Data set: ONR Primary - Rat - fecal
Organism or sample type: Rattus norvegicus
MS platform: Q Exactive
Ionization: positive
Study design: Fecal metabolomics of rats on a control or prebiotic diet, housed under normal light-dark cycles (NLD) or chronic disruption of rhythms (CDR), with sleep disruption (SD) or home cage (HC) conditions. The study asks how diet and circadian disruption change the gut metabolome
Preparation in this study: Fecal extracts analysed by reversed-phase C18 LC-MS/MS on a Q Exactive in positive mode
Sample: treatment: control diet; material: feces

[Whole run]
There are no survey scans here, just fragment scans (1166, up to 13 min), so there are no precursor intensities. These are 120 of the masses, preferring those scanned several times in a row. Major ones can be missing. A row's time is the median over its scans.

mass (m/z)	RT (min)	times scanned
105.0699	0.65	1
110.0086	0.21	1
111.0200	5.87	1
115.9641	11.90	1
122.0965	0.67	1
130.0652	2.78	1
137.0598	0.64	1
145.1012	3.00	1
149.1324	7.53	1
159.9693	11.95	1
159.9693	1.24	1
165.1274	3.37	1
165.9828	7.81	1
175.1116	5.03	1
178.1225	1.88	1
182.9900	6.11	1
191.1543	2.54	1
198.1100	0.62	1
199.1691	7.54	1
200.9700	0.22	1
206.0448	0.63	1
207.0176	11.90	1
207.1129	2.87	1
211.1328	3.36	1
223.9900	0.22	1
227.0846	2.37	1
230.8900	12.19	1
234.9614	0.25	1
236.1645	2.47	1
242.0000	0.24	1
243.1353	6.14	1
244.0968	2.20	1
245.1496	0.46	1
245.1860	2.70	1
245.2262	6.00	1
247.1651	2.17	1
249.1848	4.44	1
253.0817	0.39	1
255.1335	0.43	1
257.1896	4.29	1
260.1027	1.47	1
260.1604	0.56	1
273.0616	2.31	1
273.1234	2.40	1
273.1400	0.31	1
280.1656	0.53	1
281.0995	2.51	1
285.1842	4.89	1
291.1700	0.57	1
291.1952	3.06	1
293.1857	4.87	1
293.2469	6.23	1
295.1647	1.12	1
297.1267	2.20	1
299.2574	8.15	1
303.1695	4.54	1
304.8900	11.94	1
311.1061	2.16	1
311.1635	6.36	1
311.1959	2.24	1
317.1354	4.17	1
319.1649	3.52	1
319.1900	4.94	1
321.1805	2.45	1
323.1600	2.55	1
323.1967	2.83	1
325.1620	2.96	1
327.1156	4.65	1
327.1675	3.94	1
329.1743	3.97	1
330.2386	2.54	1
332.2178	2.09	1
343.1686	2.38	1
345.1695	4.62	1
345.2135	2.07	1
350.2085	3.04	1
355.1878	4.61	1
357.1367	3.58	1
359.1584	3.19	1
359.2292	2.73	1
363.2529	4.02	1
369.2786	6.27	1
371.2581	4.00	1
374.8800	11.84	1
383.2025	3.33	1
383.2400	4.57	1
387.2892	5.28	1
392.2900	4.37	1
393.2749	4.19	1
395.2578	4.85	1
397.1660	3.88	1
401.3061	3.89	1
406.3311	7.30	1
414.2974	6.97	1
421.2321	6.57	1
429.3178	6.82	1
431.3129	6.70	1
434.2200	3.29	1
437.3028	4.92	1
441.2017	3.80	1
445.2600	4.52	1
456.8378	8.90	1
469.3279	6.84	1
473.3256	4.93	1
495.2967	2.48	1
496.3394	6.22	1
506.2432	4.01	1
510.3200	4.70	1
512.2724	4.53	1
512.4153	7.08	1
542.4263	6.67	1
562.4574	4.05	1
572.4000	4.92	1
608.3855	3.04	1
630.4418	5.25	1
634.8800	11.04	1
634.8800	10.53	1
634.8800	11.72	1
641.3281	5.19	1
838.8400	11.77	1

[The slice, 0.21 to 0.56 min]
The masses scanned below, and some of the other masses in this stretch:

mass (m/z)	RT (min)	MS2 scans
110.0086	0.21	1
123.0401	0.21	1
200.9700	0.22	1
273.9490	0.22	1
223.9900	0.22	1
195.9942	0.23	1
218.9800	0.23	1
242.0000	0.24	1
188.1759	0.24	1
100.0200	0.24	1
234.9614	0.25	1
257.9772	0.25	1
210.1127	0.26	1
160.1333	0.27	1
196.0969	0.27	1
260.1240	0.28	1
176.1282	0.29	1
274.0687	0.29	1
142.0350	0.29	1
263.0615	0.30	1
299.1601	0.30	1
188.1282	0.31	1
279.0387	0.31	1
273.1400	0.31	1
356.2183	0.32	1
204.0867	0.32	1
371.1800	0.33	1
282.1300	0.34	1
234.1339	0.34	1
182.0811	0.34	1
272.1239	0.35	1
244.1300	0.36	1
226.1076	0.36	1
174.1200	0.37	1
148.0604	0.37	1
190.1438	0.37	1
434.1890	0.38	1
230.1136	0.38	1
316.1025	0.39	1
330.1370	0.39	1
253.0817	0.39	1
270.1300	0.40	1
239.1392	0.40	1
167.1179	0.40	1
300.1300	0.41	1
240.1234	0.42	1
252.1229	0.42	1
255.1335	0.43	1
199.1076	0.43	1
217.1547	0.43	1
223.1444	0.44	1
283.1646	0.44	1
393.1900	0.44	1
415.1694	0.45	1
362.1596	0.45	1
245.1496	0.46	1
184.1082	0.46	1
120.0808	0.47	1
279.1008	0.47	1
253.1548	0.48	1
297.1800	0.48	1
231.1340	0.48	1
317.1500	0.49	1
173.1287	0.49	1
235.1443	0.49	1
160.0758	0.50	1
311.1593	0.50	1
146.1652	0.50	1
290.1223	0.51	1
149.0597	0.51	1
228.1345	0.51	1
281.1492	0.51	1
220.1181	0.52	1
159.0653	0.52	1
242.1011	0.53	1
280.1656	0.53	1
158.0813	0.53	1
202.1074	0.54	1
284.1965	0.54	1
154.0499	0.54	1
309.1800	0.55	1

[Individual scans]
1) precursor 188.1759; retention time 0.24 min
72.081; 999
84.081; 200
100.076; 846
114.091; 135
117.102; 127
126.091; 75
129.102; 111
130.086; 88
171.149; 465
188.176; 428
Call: [M+H]+ of N1-Acetylspermidine (C9H21N3O); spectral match. CC(=O)NCCCNCCCCN. Class: Carboximidic acids and derivatives.
Peaks:
  188.176: C9H22N3O+ (precursor)
  171.149: C9H19N2O+ (NH3 lost)
  129.102: C6H13N2O+ (C3H9N lost)
  117.102: C5H13N2O+ (C4H9N lost)
  114.091: C6H12NO+ (C3H10N2 lost)
  100.076: C5H10NO+ (C4H12N2 lost)
  84.081: C5H10N+ (C4H12N2O lost)
  72.081: C4H10N+ (C5H12N2O lost)

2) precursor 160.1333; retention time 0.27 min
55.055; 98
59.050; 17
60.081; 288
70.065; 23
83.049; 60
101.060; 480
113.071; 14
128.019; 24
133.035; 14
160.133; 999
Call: Ion formula C8H18NO2+; adduct and structure open. (p = 1.00).
Peaks:
  160.133: C8H18NO2+ (precursor)
  101.060: C5H9O2+ (C3H9N lost)
  83.049: C5H7O+
  70.065: C4H8N+ (C4H10O2 lost)
  60.081: C3H10N+ (C5H8O2 lost)
  55.055: C4H7+ (C4H11NO2 lost)

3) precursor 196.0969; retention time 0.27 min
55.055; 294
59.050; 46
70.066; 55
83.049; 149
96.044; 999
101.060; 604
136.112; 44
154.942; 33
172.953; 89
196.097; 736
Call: Ion formula C10H14NO3+; adduct and structure open. (p = 0.99).
Peaks:
  196.097: C10H14NO3+ (precursor)
  101.060: C5H9O2+ (C5H5NO lost)
  96.044: C5H6NO+ (C5H8O2 lost)
  83.049: C5H7O+ (C5H7NO2 lost)
  70.066: C4H8N+ (C6H6O3 lost)
  59.050: C3H7O+ (C7H7NO2 lost)
  55.055: C4H7+ (C6H7NO3 lost)
Possible structures for C10H13NO3 [M+H]+ (probability):
  5-(4-oxo-1-pyridinyl)pentanoic acid, O=C(O)CCCCn1ccc(=O)cc1, p=14%
  O=C([O-])CCCC[n+]1cccc(O)c1 (in silico), p=3%
  other, p=83%

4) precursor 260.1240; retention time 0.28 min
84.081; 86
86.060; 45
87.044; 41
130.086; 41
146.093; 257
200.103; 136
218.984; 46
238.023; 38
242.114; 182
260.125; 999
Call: Ion formula C10H18N3O5+; adduct and structure open. (p = 0.98).
Peaks:
  260.125: C10H18N3O5+ (precursor)
  242.114: C10H16N3O4+ (H2O lost)
  200.103: C8H14N3O3+ (C2H4O2 lost)
  146.093: C5H12N3O2+ (C5H6O3 lost)
  130.086: C6H12NO2+ (C4H6N2O3 lost)
  87.044: C4H7O2+ (C6H11N3O3 lost)
  86.060: C4H8NO+ (C6H10N2O4 lost)
  84.081: C5H10N+ (C5H8N2O5 lost)

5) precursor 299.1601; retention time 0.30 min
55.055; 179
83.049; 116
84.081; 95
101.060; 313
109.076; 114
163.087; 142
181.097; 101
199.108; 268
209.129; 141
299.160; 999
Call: Best ion formula, uncertain: C14H23N2O5+. This ion alone may not settle the call. (p = 0.53).
Peaks:
  299.160: C14H23N2O5+ (precursor)
  209.129: C11H17N2O2+ (C3H6O3 lost)
  199.108: C9H15N2O3+ (C5H8O2 lost)
  181.097: C9H13N2O2+ (C5H10O3 lost)
  163.087: C9H11N2O+ (C5H12O4 lost)
  109.076: C6H9N2+ (C8H14O5 lost)
  101.060: C5H9O2+ (C9H14N2O3 lost)
  84.081: C5H10N+
  83.049: C5H7O+
  55.055: C4H7+

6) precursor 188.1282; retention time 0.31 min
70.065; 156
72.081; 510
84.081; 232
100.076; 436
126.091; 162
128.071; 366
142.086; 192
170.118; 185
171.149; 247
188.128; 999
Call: Likely formula C9H17NO3 ([M+H]+, ion C9H18NO3+). (p = 0.73).
Peaks:
  188.128: C9H18NO3+ (precursor)
  170.118: C9H16NO2+ (H2O lost)
  142.086: C7H12NO2+ (C2H6O lost)
  128.071: C6H10NO2+ (C3H8O lost)
  126.091: C7H12NO+ (C2H6O2 lost)
  100.076: C5H10NO+ (C4H8O2 lost)
  84.081: C5H10N+ (C4H8O3 lost)
  72.081: C4H10N+ (C5H8O3 lost)
  70.065: C4H8N+ (C5H10O3 lost)

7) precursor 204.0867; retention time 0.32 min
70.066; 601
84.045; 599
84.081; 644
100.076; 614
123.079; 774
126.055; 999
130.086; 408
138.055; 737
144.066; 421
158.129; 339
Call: Ion formula C8H14NO5+; adduct and structure open. (p = 0.99).
Peaks:
  144.066: C6H10NO3+ (C2H4O2 lost)
  138.055: C7H8NO2+
  130.086: C6H12NO2+ (C2H2O3 lost)
  126.055: C6H8NO2+ (C2H6O3 lost)
  100.076: C5H10NO+ (C3H4O4 lost)
  84.081: C5H10N+ (C3H4O5 lost)
  84.045: C4H6NO+ (C4H8O4 lost)
  70.066: C4H8N+ (C4H6O5 lost)
Possible structures (probability):
  N-acetylglucosamine, CC(=O)NC1C(O)OC(CO)C(O)C1O as [M+H-H2O]+, p=19%
  CC(=O)NC1C2OCC(O2)C(O)C1O as [M+H]+, p=9%
  other, p=72%

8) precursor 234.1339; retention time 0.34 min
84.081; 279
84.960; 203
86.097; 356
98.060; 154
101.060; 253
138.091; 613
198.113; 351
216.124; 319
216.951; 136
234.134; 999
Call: Likely formula C10H19NO5 ([M+H]+, ion C10H20NO5+). (p = 0.97).
Peaks:
  234.134: C10H20NO5+ (precursor)
  216.124: C10H18NO4+ (H2O lost)
  198.113: C10H16NO3+ (2 H2O lost)
  138.091: C8H12NO+
  101.060: C5H9O2+ (C5H11NO3 lost)
  98.060: C5H8NO+ (C5H12O4 lost)
  86.097: C5H12N+ (C5H8O5 lost)
  84.081: C5H10N+ (C5H10O5 lost)

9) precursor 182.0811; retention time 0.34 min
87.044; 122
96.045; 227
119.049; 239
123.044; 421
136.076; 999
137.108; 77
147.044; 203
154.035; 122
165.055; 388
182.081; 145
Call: Formula C9H11NO3, ion [M+H]+. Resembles Tyrosine (NC(Cc1ccc(O)cc1)C(=O)O) but not peak for peak; possibly an isomer.
Peaks:
  182.081: C9H12NO3+ (precursor)
  165.055: C9H9O3+ (NH3 lost)
  147.044: C9H7O2+ (H2O + NH3 lost)
  136.076: C8H10NO+ (CH2O2 lost)
  123.044: C7H7O2+ (C2H5NO lost)
  119.049: C8H7O+ (CH5NO2 lost)

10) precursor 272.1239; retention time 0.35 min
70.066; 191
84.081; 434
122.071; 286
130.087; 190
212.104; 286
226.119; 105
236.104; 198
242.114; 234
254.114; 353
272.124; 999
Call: Ion formula C11H18N3O5+; adduct and structure open. (p = 0.98).
Peaks:
  272.124: C11H18N3O5+ (precursor)
  254.114: C11H16N3O4+ (H2O lost)
  242.114: C10H16N3O4+ (CH2O lost)
  236.104: C11H14N3O3+ (2 H2O lost)
  226.119: C10H16N3O3+ (CH2O2 lost)
  212.104: C9H14N3O3+ (C2H4O2 lost)
  130.087: C6H12NO2+ (C5H6N2O3 lost)
  122.071: C6H8N3+ (C5H10O5 lost)
  84.081: C5H10N+ (C6H8N2O5 lost)
  70.066: C4H8N+

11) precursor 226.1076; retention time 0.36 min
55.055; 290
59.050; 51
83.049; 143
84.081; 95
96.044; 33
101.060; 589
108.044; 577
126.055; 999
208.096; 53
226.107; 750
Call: Likely formula C11H15NO4 ([M+H]+, ion C11H16NO4+). (p = 0.78).
Peaks:
  226.107: C11H16NO4+ (precursor)
  208.096: C11H14NO3+ (H2O lost)
  126.055: C6H8NO2+ (C5H8O2 lost)
  108.044: C6H6NO+ (C5H10O3 lost)
  101.060: C5H9O2+ (C6H7NO2 lost)
  84.081: C5H10N+ (C6H6O4 lost)
  83.049: C5H7O+ (C6H9NO3 lost)
  59.050: C3H7O+ (C8H9NO3 lost)
  55.055: C4H7+ (C7H9NO4 lost)
Possible structures for C11H15NO4 [M+H]+ (probability):
  5-(3-hydroxy-2-methyl-4-oxo-1-pyridinyl)pentanoic acid, Cc1c(O)c(=O)ccn1CCCCC(=O)O, p=24%
  other, p=76%

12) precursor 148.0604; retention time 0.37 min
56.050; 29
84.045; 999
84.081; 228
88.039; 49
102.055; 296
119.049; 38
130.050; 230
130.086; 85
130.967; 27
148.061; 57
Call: Level 3: C5H9NO4 | [M+H]+ | glutamic acid or isomer | NC(CCC(=O)O)C(=O)O. Class: Organic acids and derivatives / Carboxylic acids and derivatives.
Peaks:
  148.061: C5H10NO4+ (precursor)
  130.050: C5H8NO3+ (H2O lost)
  102.055: C4H8NO2+ (CH2O2 lost)
  84.045: C4H6NO+ (CH2O2 + H2O lost)
  56.050: C3H6N+ (C2H4O4 lost)

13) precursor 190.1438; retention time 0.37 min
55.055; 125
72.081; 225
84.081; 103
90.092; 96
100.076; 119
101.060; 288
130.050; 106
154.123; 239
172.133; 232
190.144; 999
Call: Likely formula C9H19NO3 ([M+H]+, ion C9H20NO3+). (p = 0.99).
Peaks:
  190.144: C9H20NO3+ (precursor)
  172.133: C9H18NO2+ (H2O lost)
  154.123: C9H16NO+ (2 H2O lost)
  101.060: C5H9O2+ (C4H11NO lost)
  100.076: C5H10NO+ (C4H10O2 lost)
  90.092: C4H12NO+ (C5H8O2 lost)
  84.081: C5H10N+ (C4H10O3 lost)
  72.081: C4H10N+ (C5H10O3 lost)
  55.055: C4H7+ (C5H13NO3 lost)
Possible structures for C9H19NO3 [M+H]+ (probability):
  CC(O)C(C)NCCCCC(=O)O (in silico), p=8%
  5-(4-hydroxybutylamino)pentanoic acid, O=C(O)CCCCNCCCCO, p=7%
  other, p=85%

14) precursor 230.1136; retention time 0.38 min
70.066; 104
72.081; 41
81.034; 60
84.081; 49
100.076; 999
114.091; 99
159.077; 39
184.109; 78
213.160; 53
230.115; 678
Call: Ion formula C9H16N3O4+; adduct and structure open. (p = 0.92).
Peaks:
  230.115: C9H16N3O4+ (precursor)
  184.109: C8H14N3O2+ (CH2O2 lost)
  114.091: C6H12NO+ (C3H4N2O3 lost)
  100.076: C5H10NO+ (C4H6N2O3 lost)
  84.081: C5H10N+ (C4H6N2O4 lost)
  81.034: C5H5O+ (C4H11N3O3 lost)
  72.081: C4H10N+ (C5H6N2O4 lost)
  70.066: C4H8N+ (C5H8N2O4 lost)

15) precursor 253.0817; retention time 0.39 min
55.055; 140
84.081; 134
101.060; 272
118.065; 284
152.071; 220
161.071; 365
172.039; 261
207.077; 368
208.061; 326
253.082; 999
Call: Likely formula C11H12N2O5 ([M+H]+, ion C11H13N2O5+). (p = 0.84).
Peaks:
  253.082: C11H13N2O5+ (precursor)
  208.061: C10H10NO4+ (CH3NO lost)
  207.077: C10H11N2O3+ (CH2O2 lost)
  172.039: C10H6NO2+
  161.071: C9H9N2O+ (C2H4O4 lost)
  152.071: C8H10NO2+ (C3H3NO3 lost)
  118.065: C8H8N+ (C3H5NO5 lost)
  101.060: C5H9O2+ (C6H4N2O3 lost)
  84.081: C5H10N+ (C6H3NO5 lost)
  55.055: C4H7+ (C7H6N2O5 lost)
Possible structures for C11H12N2O5 [M+H]+ (probability):
  2-[(2-aminobenzoyl)amino]butanedioic acid, Nc1ccccc1C(=O)NC(CC(=O)O)C(=O)O, p=10%
  other, p=90%

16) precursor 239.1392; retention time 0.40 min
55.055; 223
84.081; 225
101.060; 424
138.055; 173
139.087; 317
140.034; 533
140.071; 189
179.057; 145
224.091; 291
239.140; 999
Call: Likely formula C12H15NO3 ([M+NH4]+, ion C12H19N2O3+). (p = 0.78).
Peaks:
  239.140: C12H19N2O3+ (precursor)
  140.071: C7H10NO2+ (C5H9NO lost)
  140.034: C6H6NO3+ (C6H13N lost)
  139.087: C7H11N2O+ (C5H8O2 lost)
  138.055: C7H8NO2+ (C5H11NO lost)
  101.060: C5H9O2+ (C7H10N2O lost)
  84.081: C5H10N+ (C7H9NO3 lost)
  55.055: C4H7+ (C8H12N2O3 lost)

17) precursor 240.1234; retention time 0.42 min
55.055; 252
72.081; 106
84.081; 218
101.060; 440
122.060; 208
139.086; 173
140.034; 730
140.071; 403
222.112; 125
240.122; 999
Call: Ion formula C12H18NO4+; adduct and structure open. (p = 0.98).
Peaks:
  240.122: C12H18NO4+ (precursor)
  222.112: C12H16NO3+ (H2O lost)
  140.071: C7H10NO2+ (C5H8O2 lost)
  140.034: C6H6NO3+ (C6H12O lost)
  122.060: C7H8NO+ (C5H10O3 lost)
  101.060: C5H9O2+ (C7H9NO2 lost)
  84.081: C5H10N+ (C7H8O4 lost)
  72.081: C4H10N+ (C8H8O4 lost)
  55.055: C4H7+ (C8H11NO4 lost)
Possible structures for C12H17NO4 [M+H]+ (probability):
  O=C(O)C1(NCc2ccc(CO)o2)CCCC1, p=14%
  other, p=86%

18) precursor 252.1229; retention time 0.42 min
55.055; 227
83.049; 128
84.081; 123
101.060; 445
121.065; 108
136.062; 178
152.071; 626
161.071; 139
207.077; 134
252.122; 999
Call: Ion formula C13H18NO4+; adduct and structure open. (p = 0.99).
Peaks:
  252.122: C13H18NO4+ (precursor)
  152.071: C8H10NO2+ (C5H8O2 lost)
  121.065: C8H9O+ (C5H9NO3 lost)
  101.060: C5H9O2+ (C8H9NO2 lost)
  84.081: C5H10N+ (C8H8O4 lost)
  83.049: C5H7O+ (C8H11NO3 lost)
  55.055: C4H7+ (C9H11NO4 lost)

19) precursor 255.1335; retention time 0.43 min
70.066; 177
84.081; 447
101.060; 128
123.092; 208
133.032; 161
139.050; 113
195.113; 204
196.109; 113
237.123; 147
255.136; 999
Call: Ion formula C12H19N2O4+; adduct and structure open. (p = 0.93). Likely class: Carboxylic acids and derivatives.
Peaks:
  255.136: C12H19N2O4+ (precursor)
  237.123: C12H17N2O3+ (H2O lost)
  196.109: C11H16O3+•
  195.113: C10H15N2O2+ (C2H4O2 lost)
  139.050: C6H7N2O2+ (C6H12O2 lost)
  123.092: C7H11N2+ (C5H8O4 lost)
  101.060: C5H9O2+ (C7H10N2O2 lost)
  84.081: C5H10N+ (C7H9NO4 lost)
  70.066: C4H8N+ (C8H11NO4 lost)

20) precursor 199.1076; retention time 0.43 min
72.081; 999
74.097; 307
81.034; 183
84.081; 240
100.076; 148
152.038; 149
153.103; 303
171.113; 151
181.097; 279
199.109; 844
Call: Ion formula C9H15N2O3+; adduct and structure open. (p = 0.99).
Peaks:
  199.109: C9H15N2O3+ (precursor)
  181.097: C9H13N2O2+ (H2O lost)
  171.113: C8H15N2O2+ (CO lost)
  153.103: C8H13N2O+ (CH2O2 lost)
  100.076: C5H10NO+ (C4H5NO2 lost)
  84.081: C5H10N+ (C4H5NO3 lost)
  81.034: C5H5O+ (C4H10N2O2 lost)
  74.097: C4H12N+ (C5H3NO3 lost)
  72.081: C4H10N+ (C5H5NO3 lost)

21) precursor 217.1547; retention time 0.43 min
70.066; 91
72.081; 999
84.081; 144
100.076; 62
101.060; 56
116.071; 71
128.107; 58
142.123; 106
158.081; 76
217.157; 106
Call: Likely formula C10H20N2O3 ([M+H]+, ion C10H21N2O3+). (p = 0.93). Likely class: Carboxylic acids and derivatives.
Peaks:
  217.157: C10H21N2O3+ (precursor)
  158.081: C7H12NO3+ (C3H9N lost)
  142.123: C8H16NO+ (C2H5NO2 lost)
  128.107: C7H14NO+ (C3H7NO2 lost)
  116.071: C5H10NO2+ (C5H11NO lost)
  101.060: C5H9O2+ (C5H12N2O lost)
  100.076: C5H10NO+ (C5H11NO2 lost)
  84.081: C5H10N+ (C5H11NO3 lost)
  72.081: C4H10N+ (C6H11NO3 lost)
  70.066: C4H8N+ (C6H13NO3 lost)

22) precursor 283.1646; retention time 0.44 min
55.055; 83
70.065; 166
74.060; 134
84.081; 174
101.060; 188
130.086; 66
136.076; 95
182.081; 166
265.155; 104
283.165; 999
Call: C14H23N2O4+ fits the precursor's mass; [M+H]+ of C14H22N2O4. Structure not assigned.
Peaks:
  283.165: C14H23N2O4+ (precursor)
  265.155: C14H21N2O3+ (H2O lost)
  182.081: C9H12NO3+ (C5H11NO lost)
  136.076: C8H10NO+ (C6H13NO3 lost)
  130.086: C6H12NO2+ (C8H11NO2 lost)
  101.060: C5H9O2+ (C9H14N2O2 lost)
  84.081: C5H10N+ (C9H13NO4 lost)
  74.060: C3H8NO+
  70.065: C4H8N+
  55.055: C4H7+

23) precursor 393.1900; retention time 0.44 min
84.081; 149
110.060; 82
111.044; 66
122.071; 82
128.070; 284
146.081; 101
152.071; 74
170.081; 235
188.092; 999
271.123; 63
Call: Low-mass fragments fit 146.081 C6H12NO3+, 84.081 C5H10N+.

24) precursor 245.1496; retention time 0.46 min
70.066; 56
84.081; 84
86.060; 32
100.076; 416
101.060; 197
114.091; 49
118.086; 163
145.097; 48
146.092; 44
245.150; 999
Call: Ion formula C11H21N2O4+; adduct and structure open. (p = 1.00). Likely class: Carboxylic acids and derivatives.
Peaks:
  245.150: C11H21N2O4+ (precursor)
  145.097: C6H13N2O2+ (C5H8O2 lost)
  118.086: C5H12NO2+ (C6H9NO2 lost)
  114.091: C6H12NO+ (C5H9NO3 lost)
  101.060: C5H9O2+ (C6H12N2O2 lost)
  100.076: C5H10NO+ (C6H11NO3 lost)
  86.060: C4H8NO+ (C7H13NO3 lost)
  84.081: C5H10N+ (C6H11NO4 lost)
  70.066: C4H8N+ (C7H13NO4 lost)

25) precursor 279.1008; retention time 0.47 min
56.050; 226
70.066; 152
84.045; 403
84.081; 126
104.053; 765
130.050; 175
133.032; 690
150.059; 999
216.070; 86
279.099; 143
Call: gamma-Glutamylmethionine, C10H18N2O5S, [M+H]+, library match (level 2). SMILES OC(CCC(N)C(=O)O)=NC(CCSC)C(=O)O. Class: Organic acids and derivatives > Carboxylic acids and derivatives.
Peaks:
  279.099: C10H19N2O5S+ (precursor)
  216.070: C9H14NO3S+ (CH5NO2 lost)
  150.059: C5H12NO2S+ (C5H7NO3 lost)
  133.032: C5H9O2S+ (C5H10N2O3 lost)
  130.050: C5H8NO3+ (C5H11NO2S lost)
  104.053: C4H10NS+ (C6H9NO5 lost)
  84.045: C4H6NO+ (C6H13NO4S lost)
  56.050: C3H6N+

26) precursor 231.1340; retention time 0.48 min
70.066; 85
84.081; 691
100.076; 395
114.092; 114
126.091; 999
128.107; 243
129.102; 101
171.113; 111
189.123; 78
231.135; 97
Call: Likely N,N'-Diacetyl-lysine, CC(=O)NCCCCC(NC(C)=O)C(=O)O (C10H18N2O4, [M+H]+). (p = 0.74). Likely class: Carboxylic acids and derivatives.
Peaks:
  231.135: C10H19N2O4+ (precursor)
  189.123: C8H17N2O3+ (C2H2O lost)
  171.113: C8H15N2O2+ (C2H4O2 lost)
  129.102: C6H13N2O+ (C4H6O3 lost)
  128.107: C7H14NO+ (C3H5NO3 lost)
  126.091: C7H12NO+ (C3H7NO3 lost)
  114.092: C6H12NO+ (C4H7NO3 lost)
  100.076: C5H10NO+ (C5H9NO3 lost)
  84.081: C5H10N+ (C5H9NO4 lost)
  70.066: C4H8N+ (C6H11NO4 lost)
Possible structures for C10H18N2O4 [M+H]+ (probability):
  N,N'-Diacetyl-lysine, CC(=O)NCCCCC(NC(C)=O)C(=O)O, p=74%
  other, p=26%

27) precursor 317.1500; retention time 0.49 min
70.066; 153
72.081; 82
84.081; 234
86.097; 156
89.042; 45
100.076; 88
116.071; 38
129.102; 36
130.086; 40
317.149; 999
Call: Candidate ion formulas, none certain: C17H21N2O4+, score 0.69. The first would be C17H20N2O4 as [M+H]+. If C17H21N2O4+: peaks explained: 130.086 C6H12NO2+, 129.102 C6H13N2O+, 116.071 C5H10NO2+, 100.076 C5H10NO+, 86.097 C5H12N+, 84.081 C5H10N+, 72.081 C4H10N+, 70.066 C4H8N+.

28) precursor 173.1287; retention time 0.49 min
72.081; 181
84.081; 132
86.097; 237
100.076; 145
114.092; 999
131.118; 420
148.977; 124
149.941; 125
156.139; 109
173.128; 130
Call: Ion formula C8H17N2O2+; adduct and structure open. (p = 1.00). Likely class: Carboxylic acids and derivatives.
Peaks:
  173.128: C8H17N2O2+ (precursor)
  131.118: C6H15N2O+ (C2H2O lost)
  114.092: C6H12NO+ (C2H5NO lost)
  100.076: C5H10NO+ (C3H7NO lost)
  86.097: C5H12N+ (C3H5NO2 lost)
  84.081: C5H10N+ (C3H7NO2 lost)
  72.081: C4H10N+ (C4H7NO2 lost)

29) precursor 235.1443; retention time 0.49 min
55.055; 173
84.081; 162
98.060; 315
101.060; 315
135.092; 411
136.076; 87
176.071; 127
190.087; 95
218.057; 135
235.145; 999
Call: Best ion formula, uncertain: C13H19N2O2+. A better scan would help confirm this. (p = 0.61).
Peaks:
  235.145: C13H19N2O2+ (precursor)
  190.087: C11H12NO2+ (C2H7N lost)
  176.071: C10H10NO2+ (C3H9N lost)
  136.076: C8H10NO+ (C5H9NO lost)
  135.092: C8H11N2+ (C5H8O2 lost)
  101.060: C5H9O2+ (C8H10N2 lost)
  98.060: C5H8NO+ (C8H11NO lost)
  84.081: C5H10N+ (C8H9NO2 lost)
  55.055: C4H7+ (C9H12N2O2 lost)

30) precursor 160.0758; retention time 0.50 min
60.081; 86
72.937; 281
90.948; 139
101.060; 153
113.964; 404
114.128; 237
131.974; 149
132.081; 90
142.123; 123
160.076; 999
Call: Best ion formula, uncertain: C10H10NO+. Some main peaks are unassigned, so the spectrum may be mixed.

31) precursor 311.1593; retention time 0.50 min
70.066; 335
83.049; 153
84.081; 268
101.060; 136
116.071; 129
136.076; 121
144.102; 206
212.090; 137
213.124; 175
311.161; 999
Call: Likely formula C15H22N2O5 ([M+H]+, ion C15H23N2O5+). (p = 0.73).
Peaks:
  311.161: C15H23N2O5+ (precursor)
  213.124: C10H17N2O3+ (C5H6O2 lost)
  144.102: C7H14NO2+ (C8H9NO3 lost)
  136.076: C8H10NO+ (C7H13NO4 lost)
  116.071: C5H10NO2+ (C10H13NO3 lost)
  101.060: C5H9O2+
  84.081: C5H10N+
  83.049: C5H7O+
  70.066: C4H8N+
Possible structures for C15H22N2O5 [M+H]+ (probability):
  NCCCCC(NC(Cc1ccc(O)cc1)C(=O)O)C(=O)O, p=11%
  other, p=89%

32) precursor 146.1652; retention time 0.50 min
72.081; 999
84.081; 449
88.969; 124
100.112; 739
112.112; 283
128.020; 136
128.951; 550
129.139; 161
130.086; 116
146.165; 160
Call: [M+H]+ of C7H19N3; best candidate, uncertain: spermidine, NCCCCNCCCN. (p = 0.63). Likely class: Organonitrogen compounds.
Peaks:
  146.165: C7H20N3+ (precursor)
  129.139: C7H17N2+ (NH3 lost)
  100.112: C6H14N+ (CH6N2 lost)
  72.081: C4H10N+ (C3H10N2 lost)
Possible structures for C7H19N3 [M+H]+ (probability):
  spermidine, NCCCCNCCCN, p=63%
  other, p=37%

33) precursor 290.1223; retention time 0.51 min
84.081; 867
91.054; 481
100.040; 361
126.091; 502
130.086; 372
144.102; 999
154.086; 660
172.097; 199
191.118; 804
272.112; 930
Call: Likely formula C12H19NO7 ([M+H]+, ion C12H20NO7+). A better scan would help confirm this. (p = 0.79).
Peaks:
  272.112: C12H18NO6+ (H2O lost)
  172.097: C8H14NO3+ (C4H6O4 lost)
  154.086: C8H12NO2+ (C4H8O5 lost)
  144.102: C7H14NO2+ (C5H6O5 lost)
  130.086: C6H12NO2+ (C6H8O5 lost)
  126.091: C7H12NO+ (C5H8O6 lost)
  100.040: C4H6NO2+ (C8H14O5 lost)
  91.054: C7H7+ (C5H13NO7 lost)
  84.081: C5H10N+

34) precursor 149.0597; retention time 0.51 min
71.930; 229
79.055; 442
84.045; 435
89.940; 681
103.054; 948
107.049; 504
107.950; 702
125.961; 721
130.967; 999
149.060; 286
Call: Likely formula C9H8O2 ([M+H]+, ion C9H9O2+).

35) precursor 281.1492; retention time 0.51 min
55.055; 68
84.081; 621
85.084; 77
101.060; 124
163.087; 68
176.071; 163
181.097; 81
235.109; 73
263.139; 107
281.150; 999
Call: Likely formula C14H20N2O4 ([M+H]+, ion C14H21N2O4+). (p = 0.72).
Peaks:
  281.150: C14H21N2O4+ (precursor)
  263.139: C14H19N2O3+ (H2O lost)
  235.109: C12H15N2O3+ (C2H6O lost)
  181.097: C9H13N2O2+ (C5H8O2 lost)
  176.071: C10H10NO2+ (C4H11NO2 lost)
  163.087: C9H11N2O+ (C5H10O3 lost)
  101.060: C5H9O2+ (C9H12N2O2 lost)
  84.081: C5H10N+ (C9H11NO4 lost)
  55.055: C4H7+
Possible structures for C14H20N2O4 [M+H]+ (probability):
  2-(5-aminopentanoylamino)-3-(4-hydroxyphenyl)propanoic acid, NCCCCC(=O)NC(Cc1ccc(O)cc1)C(=O)O, p=31%
  Val-Tyr, CC(C)C(N)C(=O)NC(Cc1ccc(O)cc1)C(=O)O, p=8%
  other, p=61%

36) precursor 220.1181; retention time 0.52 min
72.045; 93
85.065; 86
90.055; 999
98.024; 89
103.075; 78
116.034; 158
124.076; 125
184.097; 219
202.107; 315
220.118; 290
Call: [M+H]+ of pantothenic acid (C9H17NO5); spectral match. CC(C)(CO)C(O)C(=O)NCCC(=O)O.
Peaks:
  220.118: C9H18NO5+ (precursor)
  202.107: C9H16NO4+ (H2O lost)
  184.097: C9H14NO3+ (2 H2O lost)
  124.076: C7H10NO+
  116.034: C4H6NO3+ (C5H12O2 lost)
  103.075: C5H11O2+ (C4H7NO3 lost)
  98.024: C4H4NO2+
  90.055: C3H8NO2+ (C6H10O3 lost)
  85.065: C5H9O+ (C4H9NO4 lost)
  72.045: C3H6NO+ (C6H12O4 lost)

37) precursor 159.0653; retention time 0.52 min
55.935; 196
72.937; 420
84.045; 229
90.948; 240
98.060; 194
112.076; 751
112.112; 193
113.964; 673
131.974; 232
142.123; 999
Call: Best ion formula, uncertain: C7H11O4+. A better scan would help confirm this. Some main peaks are unassigned, so the spectrum may be mixed.

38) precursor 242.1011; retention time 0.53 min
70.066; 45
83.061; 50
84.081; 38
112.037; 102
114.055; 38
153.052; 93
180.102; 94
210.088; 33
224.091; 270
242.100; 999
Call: Elutes with scan 36, and the two masses fit one molecule, C9H17NO5, as [M+H]+ there and [M+Na]+ here. [M+Na]+ of C9H17NO5; best candidate, uncertain: pantothenic acid, CC(C)(CO)C(O)C(=O)NCCC(=O)O. (p = 0.57).
Peaks:
  242.100: C9H17NNaO5+ (precursor)
  224.091: C9H15NNaO4+ (H2O lost)
  153.052: C6H10NaO3+ (C3H7NO2 lost)
  114.055: C5H8NO2+ (C4H9NaO3 lost)
  112.037: C3H7NNaO2+ (C6H10O3 lost)
  84.081: C5H10N+ (C4H7NaO5 lost)
  70.066: C4H8N+ (C5H9NaO5 lost)
Possible structures for C9H17NO5 [M+Na]+ (probability):
  pantothenic acid, CC(C)(CO)C(O)C(=O)NCCC(=O)O, p=57%
  2-[(2,4-dihydroxy-3,3-dimethylbutanoyl)amino]propanoic acid, CC(NC(=O)C(O)C(C)(C)CO)C(=O)O, p=5%
  other, p=38%

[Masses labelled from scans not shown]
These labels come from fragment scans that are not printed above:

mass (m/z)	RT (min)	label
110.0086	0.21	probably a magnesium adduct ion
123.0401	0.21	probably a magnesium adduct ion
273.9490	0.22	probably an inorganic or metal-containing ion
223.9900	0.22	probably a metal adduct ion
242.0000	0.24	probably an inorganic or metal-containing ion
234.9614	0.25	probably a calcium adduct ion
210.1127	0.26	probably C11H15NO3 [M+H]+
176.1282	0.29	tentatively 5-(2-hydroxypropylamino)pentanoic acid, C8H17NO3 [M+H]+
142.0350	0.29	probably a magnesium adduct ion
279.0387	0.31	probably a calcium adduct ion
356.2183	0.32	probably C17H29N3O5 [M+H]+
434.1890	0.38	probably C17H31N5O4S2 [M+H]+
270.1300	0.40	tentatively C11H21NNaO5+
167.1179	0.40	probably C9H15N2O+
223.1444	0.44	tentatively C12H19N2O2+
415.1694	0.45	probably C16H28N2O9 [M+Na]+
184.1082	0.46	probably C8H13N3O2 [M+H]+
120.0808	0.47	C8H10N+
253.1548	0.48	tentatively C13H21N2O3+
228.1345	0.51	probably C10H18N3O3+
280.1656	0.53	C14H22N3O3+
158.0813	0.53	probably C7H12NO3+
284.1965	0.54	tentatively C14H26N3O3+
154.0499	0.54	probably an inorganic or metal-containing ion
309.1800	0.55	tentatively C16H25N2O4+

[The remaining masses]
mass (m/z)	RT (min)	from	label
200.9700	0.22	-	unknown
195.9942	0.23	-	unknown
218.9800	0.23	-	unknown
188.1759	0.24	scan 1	putatively N1-Acetylspermidine, C9H21N3O [M+H]+
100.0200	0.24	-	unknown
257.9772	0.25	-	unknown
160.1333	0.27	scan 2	C8H18NO2+
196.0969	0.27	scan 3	C10H14NO3+
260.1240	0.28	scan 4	C10H18N3O5+
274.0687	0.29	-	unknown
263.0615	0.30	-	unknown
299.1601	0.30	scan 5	tentatively C14H23N2O5+
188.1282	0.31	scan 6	probably C9H17NO3 [M+H]+
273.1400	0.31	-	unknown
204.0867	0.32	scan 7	C8H14NO5+
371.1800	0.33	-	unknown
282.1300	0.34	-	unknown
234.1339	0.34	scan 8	probably C10H19NO5 [M+H]+
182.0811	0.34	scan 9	tentatively Tyrosine or an isomer, C9H11NO3 [M+H]+
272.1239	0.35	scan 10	C11H18N3O5+
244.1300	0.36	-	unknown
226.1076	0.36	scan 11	probably C11H15NO4 [M+H]+
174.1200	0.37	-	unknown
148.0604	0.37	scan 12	tentatively glutamic acid or an isomer, C5H9NO4 [M+H]+
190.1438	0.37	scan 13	probably C9H19NO3 [M+H]+
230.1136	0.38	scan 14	C9H16N3O4+
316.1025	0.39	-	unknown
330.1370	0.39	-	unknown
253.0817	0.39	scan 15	probably C11H12N2O5 [M+H]+
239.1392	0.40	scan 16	probably C12H15NO3 [M+NH4]+
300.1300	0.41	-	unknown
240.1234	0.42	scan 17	C12H18NO4+
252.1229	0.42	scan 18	C13H18NO4+
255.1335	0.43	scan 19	C12H19N2O4+
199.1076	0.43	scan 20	C9H15N2O3+
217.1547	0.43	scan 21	probably C10H20N2O3 [M+H]+
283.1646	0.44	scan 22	probably C14H22N2O4 [M+H]+
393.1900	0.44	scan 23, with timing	probably [M+H]+ of the molecule that gives 415.1694 (C16H28N2O9)
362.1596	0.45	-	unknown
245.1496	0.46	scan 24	C11H21N2O4+
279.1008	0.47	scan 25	putatively gamma-Glutamylmethionine, C10H18N2O5S [M+H]+
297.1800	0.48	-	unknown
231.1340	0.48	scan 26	likely N,N'-Diacetyl-lysine, C10H18N2O4 [M+H]+
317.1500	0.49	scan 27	unknown
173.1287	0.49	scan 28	C8H17N2O2+
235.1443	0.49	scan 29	tentatively C13H19N2O2+
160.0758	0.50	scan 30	tentatively C10H10NO+ (the spectrum may be mixed)
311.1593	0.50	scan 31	probably C15H22N2O5 [M+H]+
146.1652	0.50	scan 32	tentatively spermidine, C7H19N3 [M+H]+
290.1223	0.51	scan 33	probably C12H19NO7 [M+H]+
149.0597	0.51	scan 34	probably C9H8O2 [M+H]+
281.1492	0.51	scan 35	probably C14H20N2O4 [M+H]+
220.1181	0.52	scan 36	putatively pantothenic acid, C9H17NO5 [M+H]+
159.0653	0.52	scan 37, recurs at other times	tentatively C7H11O4+ (the spectrum may be mixed) (perhaps background, or a peak's tail)
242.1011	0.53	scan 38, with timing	probably [M+Na]+ of the molecule that gives 220.1181 (putatively pantothenic acid)
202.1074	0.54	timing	probably [M+H-H2O]+ of the molecule that gives 220.1181 (putatively pantothenic acid)

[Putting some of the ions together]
- At 0.45 min, 2 masses probably come from one molecule, C16H28N2O9: 415.1694 [M+Na]+ and 393.1900 [M+H]+.
- At 0.52 min, 3 masses probably come from one molecule, putatively pantothenic acid (C9H17NO5): 220.1181 [M+H]+, 242.1011 [M+Na]+ and 202.1074 [M+H-H2O]+.